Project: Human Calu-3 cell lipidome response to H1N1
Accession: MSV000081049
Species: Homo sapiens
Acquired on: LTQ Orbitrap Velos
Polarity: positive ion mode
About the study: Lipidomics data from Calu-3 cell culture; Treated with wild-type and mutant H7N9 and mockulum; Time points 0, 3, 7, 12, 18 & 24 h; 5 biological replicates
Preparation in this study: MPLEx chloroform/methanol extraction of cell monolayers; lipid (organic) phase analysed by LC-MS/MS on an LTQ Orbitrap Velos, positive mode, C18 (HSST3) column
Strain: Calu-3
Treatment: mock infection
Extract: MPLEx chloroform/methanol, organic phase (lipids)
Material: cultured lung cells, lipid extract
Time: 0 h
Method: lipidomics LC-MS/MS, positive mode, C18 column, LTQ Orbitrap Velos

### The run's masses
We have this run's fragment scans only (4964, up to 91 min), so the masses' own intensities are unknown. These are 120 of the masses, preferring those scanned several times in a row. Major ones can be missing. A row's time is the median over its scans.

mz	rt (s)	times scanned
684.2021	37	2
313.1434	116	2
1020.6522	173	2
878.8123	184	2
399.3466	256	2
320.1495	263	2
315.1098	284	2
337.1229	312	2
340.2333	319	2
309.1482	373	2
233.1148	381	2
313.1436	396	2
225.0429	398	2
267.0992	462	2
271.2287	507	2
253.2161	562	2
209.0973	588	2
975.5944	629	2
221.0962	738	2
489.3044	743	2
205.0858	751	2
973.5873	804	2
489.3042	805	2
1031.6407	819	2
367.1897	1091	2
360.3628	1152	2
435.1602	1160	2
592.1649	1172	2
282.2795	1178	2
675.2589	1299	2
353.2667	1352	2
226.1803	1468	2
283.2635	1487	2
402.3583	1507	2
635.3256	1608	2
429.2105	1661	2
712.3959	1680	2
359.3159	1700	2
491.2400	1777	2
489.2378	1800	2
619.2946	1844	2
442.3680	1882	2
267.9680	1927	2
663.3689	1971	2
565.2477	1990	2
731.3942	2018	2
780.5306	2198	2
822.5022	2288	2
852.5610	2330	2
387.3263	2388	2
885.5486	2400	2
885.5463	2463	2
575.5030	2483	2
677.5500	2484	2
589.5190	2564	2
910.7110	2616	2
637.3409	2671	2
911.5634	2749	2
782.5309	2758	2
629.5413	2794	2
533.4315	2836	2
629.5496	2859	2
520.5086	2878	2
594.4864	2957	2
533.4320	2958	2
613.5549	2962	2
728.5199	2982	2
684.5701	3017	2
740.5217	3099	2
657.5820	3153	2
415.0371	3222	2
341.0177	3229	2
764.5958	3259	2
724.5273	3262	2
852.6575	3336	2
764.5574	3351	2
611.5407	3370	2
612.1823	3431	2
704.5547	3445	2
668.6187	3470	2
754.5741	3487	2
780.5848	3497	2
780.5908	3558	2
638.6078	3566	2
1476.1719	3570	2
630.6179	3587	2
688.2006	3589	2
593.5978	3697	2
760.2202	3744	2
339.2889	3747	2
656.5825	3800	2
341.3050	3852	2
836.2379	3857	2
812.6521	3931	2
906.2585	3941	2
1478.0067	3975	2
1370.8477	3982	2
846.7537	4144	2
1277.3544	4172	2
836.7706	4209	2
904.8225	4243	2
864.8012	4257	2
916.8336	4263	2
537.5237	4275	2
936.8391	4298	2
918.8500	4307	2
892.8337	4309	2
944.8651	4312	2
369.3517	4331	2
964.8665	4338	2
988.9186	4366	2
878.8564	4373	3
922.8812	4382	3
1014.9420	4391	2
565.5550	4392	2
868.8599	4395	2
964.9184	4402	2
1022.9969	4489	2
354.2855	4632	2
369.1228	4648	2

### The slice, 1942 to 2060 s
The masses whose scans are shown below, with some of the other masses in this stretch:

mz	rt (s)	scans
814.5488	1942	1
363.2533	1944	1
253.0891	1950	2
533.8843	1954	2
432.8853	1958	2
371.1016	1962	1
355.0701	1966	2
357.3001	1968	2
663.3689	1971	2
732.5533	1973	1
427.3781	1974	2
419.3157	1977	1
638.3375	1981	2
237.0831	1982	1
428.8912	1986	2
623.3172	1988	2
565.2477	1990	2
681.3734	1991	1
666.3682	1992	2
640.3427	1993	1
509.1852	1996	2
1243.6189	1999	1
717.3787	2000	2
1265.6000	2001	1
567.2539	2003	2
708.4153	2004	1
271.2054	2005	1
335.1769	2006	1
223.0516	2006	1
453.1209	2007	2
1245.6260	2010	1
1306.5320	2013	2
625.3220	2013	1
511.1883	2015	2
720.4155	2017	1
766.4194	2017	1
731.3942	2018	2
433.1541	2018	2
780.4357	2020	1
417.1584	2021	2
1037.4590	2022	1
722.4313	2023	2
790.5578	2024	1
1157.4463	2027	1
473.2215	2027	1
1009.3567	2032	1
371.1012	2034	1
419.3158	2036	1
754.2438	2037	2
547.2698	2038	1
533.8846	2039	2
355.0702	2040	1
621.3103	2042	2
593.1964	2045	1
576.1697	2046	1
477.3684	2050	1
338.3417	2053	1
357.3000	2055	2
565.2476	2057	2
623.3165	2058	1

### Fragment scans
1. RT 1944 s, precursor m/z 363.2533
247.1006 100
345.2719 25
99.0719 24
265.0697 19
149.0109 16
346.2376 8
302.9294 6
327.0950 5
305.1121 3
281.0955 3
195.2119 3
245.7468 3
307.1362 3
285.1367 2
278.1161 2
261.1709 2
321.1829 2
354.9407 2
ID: Composition C22H35O4+; not identified further. A better scan would help confirm this. Some main peaks are unassigned, so the spectrum may be mixed.

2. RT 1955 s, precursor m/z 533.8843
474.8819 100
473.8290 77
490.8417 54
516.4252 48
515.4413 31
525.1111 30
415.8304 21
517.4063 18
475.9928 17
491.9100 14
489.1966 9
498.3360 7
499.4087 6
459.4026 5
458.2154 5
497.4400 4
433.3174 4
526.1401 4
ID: Reads as inorganic or metal-containing ion. A better scan would help confirm this.

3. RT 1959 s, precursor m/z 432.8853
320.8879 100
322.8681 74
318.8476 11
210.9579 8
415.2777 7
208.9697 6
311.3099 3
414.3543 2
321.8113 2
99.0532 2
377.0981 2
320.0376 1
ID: Reads as inorganic or metal-containing ion. A better scan would help confirm this.

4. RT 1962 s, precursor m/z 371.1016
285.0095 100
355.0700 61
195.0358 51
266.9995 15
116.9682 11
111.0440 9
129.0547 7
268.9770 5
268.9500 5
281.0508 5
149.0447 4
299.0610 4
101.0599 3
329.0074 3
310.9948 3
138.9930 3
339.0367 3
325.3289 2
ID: Reads as siloxane background ion.

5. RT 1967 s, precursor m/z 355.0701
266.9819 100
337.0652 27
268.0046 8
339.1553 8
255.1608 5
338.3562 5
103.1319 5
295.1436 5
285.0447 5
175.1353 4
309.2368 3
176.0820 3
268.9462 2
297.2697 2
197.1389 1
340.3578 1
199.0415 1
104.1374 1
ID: Reads as siloxane background ion. A better scan would help confirm this.

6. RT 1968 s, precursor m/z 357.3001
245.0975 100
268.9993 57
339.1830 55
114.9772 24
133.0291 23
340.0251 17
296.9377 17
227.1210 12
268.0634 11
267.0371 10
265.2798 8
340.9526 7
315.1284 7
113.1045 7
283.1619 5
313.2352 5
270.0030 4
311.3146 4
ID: Ion formula probably C21H41O4+. A better scan would help confirm this. Some main peaks are unassigned, so the spectrum may be mixed.

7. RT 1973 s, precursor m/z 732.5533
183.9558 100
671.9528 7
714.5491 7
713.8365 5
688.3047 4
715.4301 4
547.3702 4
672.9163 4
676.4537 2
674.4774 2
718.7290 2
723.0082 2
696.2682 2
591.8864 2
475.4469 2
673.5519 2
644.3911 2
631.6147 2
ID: Ion formula probably C40H79NO8P+.

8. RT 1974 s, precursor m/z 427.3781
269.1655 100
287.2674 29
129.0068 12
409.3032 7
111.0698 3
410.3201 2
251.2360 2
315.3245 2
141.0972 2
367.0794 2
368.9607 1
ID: Composition C26H51O4+; not identified further. A better scan would help confirm this. Some main peaks are unassigned, so the spectrum may be mixed.

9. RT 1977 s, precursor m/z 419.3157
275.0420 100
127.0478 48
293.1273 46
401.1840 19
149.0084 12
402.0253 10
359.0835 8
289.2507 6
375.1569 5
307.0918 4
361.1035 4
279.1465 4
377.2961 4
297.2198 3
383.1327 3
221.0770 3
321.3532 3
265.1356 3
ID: Composition C26H43O4+; not identified further. A better scan would help confirm this. Some main peaks are unassigned, so the spectrum may be mixed.

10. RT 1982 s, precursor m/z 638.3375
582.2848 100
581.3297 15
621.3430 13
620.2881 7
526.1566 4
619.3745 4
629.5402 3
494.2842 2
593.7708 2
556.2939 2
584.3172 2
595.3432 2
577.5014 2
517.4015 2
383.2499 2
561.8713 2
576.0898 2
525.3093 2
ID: Ion formula probably C33H54NO7P2+. This ion alone may not settle the call.
Fragment ions:
m/z 582.2848 C30H48O7P2+•

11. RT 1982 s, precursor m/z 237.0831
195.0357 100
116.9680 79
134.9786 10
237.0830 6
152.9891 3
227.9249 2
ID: Reads as inorganic or metal-containing ion.

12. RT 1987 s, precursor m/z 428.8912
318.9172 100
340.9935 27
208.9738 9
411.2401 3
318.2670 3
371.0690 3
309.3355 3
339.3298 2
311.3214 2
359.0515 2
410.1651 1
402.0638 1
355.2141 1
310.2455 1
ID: Composition C9H16Cl6O4P+; not identified further. A better scan would help confirm this.

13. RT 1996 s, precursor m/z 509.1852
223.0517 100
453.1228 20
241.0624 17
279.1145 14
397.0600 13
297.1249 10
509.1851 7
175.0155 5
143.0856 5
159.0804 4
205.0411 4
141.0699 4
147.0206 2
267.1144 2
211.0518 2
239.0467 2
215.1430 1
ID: Reads as metal adduct ion.

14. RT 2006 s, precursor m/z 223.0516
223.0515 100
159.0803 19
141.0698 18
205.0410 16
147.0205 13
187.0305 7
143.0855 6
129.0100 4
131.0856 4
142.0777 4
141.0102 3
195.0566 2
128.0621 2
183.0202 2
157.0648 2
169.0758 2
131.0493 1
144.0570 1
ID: Neutral losses: H2O to 205.0410, CO to 195.0566, 2 H2O to 187.0305. Ranked ion formulas (unconfirmed): C12H12ClO2+, score 0.89. If C12H12ClO2+: assigned product ions: 205.0410 C12H10ClO+, 195.0566 C11H12ClO+, 187.0305 C12H8Cl+, 183.0202 C9H8ClO2+, 159.0803 C11H11O+, 157.0648 C11H9O+, 147.0205 C6H8ClO2+, 143.0855 C11H11+, 141.0698 C11H9+, 141.0102 C7H6ClO+, 131.0856 C10H11+, 131.0493 C9H7O+, 129.0100 C6H6ClO+.

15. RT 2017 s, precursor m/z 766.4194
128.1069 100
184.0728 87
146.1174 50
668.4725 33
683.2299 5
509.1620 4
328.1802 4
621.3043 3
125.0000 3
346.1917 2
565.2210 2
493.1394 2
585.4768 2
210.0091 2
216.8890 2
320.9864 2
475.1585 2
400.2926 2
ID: By mass alone: 146.1174 C7H16NO2+, 128.1069 C7H14NO+.

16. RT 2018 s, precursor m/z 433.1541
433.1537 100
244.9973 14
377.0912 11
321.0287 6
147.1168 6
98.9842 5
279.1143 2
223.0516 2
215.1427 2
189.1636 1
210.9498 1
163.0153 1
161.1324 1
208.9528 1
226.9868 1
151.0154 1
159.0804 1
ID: Neutral losses: C4H8 to 377.0912. By mass alone: 161.1324 C12H17+, 147.1168 C11H15+. Ranked ion formulas (unconfirmed): C24H27NaO4P+, score 0.16.

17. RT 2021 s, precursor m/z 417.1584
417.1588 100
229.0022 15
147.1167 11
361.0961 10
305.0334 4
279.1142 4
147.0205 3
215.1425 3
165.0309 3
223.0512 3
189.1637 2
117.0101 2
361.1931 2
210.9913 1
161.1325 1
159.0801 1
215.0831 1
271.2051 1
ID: [M+H]+ of C19H30O6P2; a weak lead is CC(C)(C)c1ccc(OP2OCC3(COP(O)OC3)CO2)c(C(C)(C)C)c1 or something close to it.
Fragment ions:
m/z 417.1588 precursor
m/z 361.0961 C15H23O6P2+ (loss of C4H8)
m/z 305.0334 C11H15O6P2+
m/z 279.1142 C15H20O3P+
m/z 229.0022 C5H11O6P2+
m/z 223.0512 C11H12O3P+
m/z 215.1425 C15H19O+
m/z 215.0831 C10H16O3P+
m/z 210.9913 C5H9O5P2+
m/z 189.1637 C14H21+
m/z 161.1325 C12H17+
m/z 159.0801 C11H11O+
m/z 147.1167 C11H15+
m/z 147.0205 C5H8O3P+
Structure candidates for C19H30O6P2 [M+H]+, most likely first:
0.35 CC(C)(C)c1ccc(OP2OCC3(COP(O)OC3)CO2)c(C(C)(C)C)c1
0.65 none of these

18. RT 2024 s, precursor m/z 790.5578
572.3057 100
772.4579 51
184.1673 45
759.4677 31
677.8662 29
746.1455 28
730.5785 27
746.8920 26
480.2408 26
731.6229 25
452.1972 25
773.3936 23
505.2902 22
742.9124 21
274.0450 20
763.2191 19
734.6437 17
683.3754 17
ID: Ion formula probably C42H81NO10P+. A better scan would help confirm this.

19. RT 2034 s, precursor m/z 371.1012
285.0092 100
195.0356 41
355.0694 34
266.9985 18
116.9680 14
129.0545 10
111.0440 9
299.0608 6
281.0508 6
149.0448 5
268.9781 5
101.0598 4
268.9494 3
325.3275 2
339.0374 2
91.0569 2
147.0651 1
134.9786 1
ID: Reads as siloxane background ion.

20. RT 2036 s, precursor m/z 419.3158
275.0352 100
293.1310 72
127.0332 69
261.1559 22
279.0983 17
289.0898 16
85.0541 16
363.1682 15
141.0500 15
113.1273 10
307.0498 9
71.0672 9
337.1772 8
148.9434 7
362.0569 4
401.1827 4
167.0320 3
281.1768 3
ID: Composition C26H43O4+; not identified further. A better scan would help confirm this. Some main peaks are unassigned, so the spectrum may be mixed.

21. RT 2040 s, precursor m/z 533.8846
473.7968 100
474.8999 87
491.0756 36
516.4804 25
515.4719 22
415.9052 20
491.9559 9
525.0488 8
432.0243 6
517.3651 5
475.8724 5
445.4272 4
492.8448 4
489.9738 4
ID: Reads as inorganic or metal-containing ion. A better scan would help confirm this.

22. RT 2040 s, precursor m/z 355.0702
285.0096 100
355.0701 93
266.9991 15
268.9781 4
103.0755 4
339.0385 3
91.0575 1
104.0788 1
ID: Reads as siloxane background ion.

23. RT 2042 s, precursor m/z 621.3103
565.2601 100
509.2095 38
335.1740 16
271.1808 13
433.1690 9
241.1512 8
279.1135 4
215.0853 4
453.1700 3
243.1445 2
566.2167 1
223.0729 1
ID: Composition C33H51O7P2+; not identified further. A better scan would help confirm this.

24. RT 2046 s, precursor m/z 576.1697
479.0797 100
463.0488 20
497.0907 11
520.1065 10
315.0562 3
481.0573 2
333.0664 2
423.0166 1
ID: Ranked ion formulas (unconfirmed): C25H31NNaO13+, score 0.65. Top candidate: [M+Na]+ of C25H31NO13. If C25H31NNaO13+: fragment formulas: 520.1065 C21H23NNaO13+, 463.0488 C18H16NaO13+.

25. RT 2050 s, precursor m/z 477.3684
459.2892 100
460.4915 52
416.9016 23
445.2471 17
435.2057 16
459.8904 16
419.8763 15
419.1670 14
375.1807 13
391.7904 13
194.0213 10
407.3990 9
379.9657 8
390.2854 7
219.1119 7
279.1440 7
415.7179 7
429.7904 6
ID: Ion formula probably C28H49N2O4+. A better scan would help confirm this.

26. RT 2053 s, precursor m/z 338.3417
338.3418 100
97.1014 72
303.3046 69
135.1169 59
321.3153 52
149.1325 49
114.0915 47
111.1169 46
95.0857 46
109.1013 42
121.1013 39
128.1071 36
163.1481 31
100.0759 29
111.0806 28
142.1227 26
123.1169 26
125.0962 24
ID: Lipid FA 22:1 amide (C22H43NO, [M+H]+); chains and positions are not fixed.
Fragment ions:
m/z 338.3418 precursor
m/z 321.3153 C22H41O+ (loss of NH3)
m/z 303.3046 C22H39+ (loss of H2O + NH3)
m/z 163.1481 C12H19+
m/z 149.1325 C11H17+
m/z 142.1227 C8H16NO+
m/z 135.1169 C10H15+
m/z 128.1071 C7H14NO+
m/z 125.0962 C8H13O+
m/z 123.1169 C9H15+
m/z 121.1013 C9H13+
m/z 114.0915 C6H12NO+
m/z 111.1169 C8H15+
m/z 111.0806 C7H11O+
m/z 109.1013 C8H13+
m/z 100.0759 C5H10NO+
m/z 97.1014 C7H13+
m/z 95.0857 C7H11+

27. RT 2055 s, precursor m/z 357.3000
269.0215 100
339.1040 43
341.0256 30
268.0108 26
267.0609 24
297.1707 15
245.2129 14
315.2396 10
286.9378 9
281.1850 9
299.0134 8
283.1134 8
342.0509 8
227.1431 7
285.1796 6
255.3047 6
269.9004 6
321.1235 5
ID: Ion formula probably C21H41O4+. A better scan would help confirm this.

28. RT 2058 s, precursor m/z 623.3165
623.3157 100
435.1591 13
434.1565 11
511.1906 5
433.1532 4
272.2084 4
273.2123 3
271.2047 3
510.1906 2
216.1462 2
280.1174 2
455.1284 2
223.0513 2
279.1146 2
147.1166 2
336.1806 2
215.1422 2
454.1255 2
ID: Ion formula probably C33H51O7P2+. The selected precursor is its M+2 isotope peak.

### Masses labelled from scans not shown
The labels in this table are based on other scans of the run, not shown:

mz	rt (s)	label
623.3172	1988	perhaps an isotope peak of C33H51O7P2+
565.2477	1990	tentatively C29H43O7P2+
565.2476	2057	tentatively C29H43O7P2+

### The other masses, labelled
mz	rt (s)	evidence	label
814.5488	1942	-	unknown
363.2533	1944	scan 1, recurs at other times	probably C22H35O4+ (the spectrum may be mixed) (perhaps background, or a peak's tail)
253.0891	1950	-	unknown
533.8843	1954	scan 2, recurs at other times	probably an inorganic or metal-containing ion (perhaps background, or a peak's tail)
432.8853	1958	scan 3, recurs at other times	probably an inorganic or metal-containing ion (perhaps background, or a peak's tail)
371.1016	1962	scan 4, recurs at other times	probably a siloxane background ion (perhaps background, or a peak's tail)
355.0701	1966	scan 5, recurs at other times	probably a siloxane background ion (perhaps background, or a peak's tail)
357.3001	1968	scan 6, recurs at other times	tentatively C21H41O4+ (the spectrum may be mixed) (perhaps background, or a peak's tail)
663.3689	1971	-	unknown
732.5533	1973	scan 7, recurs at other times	tentatively C40H79NO8P+ (perhaps background, or a peak's tail)
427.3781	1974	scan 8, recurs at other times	probably C26H51O4+ (the spectrum may be mixed) (perhaps background, or a peak's tail)
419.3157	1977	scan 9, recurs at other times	probably C26H43O4+ (the spectrum may be mixed) (perhaps background, or a peak's tail)
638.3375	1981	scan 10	tentatively C33H54NO7P2+
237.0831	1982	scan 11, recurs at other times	probably an inorganic or metal-containing ion (perhaps background, or a peak's tail)
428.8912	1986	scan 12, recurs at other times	probably C9H16Cl6O4P+ (perhaps background, or a peak's tail)
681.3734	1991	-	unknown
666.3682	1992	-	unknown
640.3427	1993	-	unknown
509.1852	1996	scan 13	probably a metal adduct ion
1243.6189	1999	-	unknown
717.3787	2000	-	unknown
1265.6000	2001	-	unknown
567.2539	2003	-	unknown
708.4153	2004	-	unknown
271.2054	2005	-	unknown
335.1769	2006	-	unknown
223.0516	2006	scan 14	unknown
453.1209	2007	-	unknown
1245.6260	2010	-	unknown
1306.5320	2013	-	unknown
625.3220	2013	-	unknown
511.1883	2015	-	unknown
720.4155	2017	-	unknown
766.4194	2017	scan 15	unknown
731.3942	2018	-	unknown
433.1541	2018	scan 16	unknown
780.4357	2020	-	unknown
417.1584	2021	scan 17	tentatively CC(C)(C)c1ccc(OP2OCC3(COP(O)OC3)CO2)c(C(C)(C)C)c1 or an isomer, C19H30O6P2 [M+H]+, usually a lab contaminant
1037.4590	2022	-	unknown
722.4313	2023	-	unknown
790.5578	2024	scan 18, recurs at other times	tentatively C42H81NO10P+ (perhaps background, or a peak's tail)
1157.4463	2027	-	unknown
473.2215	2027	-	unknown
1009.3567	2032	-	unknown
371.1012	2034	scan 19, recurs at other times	probably a siloxane background ion (perhaps background, or a peak's tail)
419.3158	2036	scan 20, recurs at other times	probably C26H43O4+ (the spectrum may be mixed) (perhaps background, or a peak's tail)
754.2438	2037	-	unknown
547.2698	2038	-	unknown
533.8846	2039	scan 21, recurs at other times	probably an inorganic or metal-containing ion (perhaps background, or a peak's tail)
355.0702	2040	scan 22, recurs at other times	probably a siloxane background ion (perhaps background, or a peak's tail)
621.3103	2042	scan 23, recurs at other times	probably C33H51O7P2+ (perhaps background, or a peak's tail)
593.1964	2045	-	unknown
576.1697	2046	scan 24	unknown
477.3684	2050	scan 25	tentatively C28H49N2O4+
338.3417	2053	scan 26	FA 22:1 amide, C22H43NO [M+H]+, usually a lab contaminant
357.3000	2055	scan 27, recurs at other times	tentatively C21H41O4+ (perhaps background, or a peak's tail)
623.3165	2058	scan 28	perhaps an isotope peak of C33H51O7P2+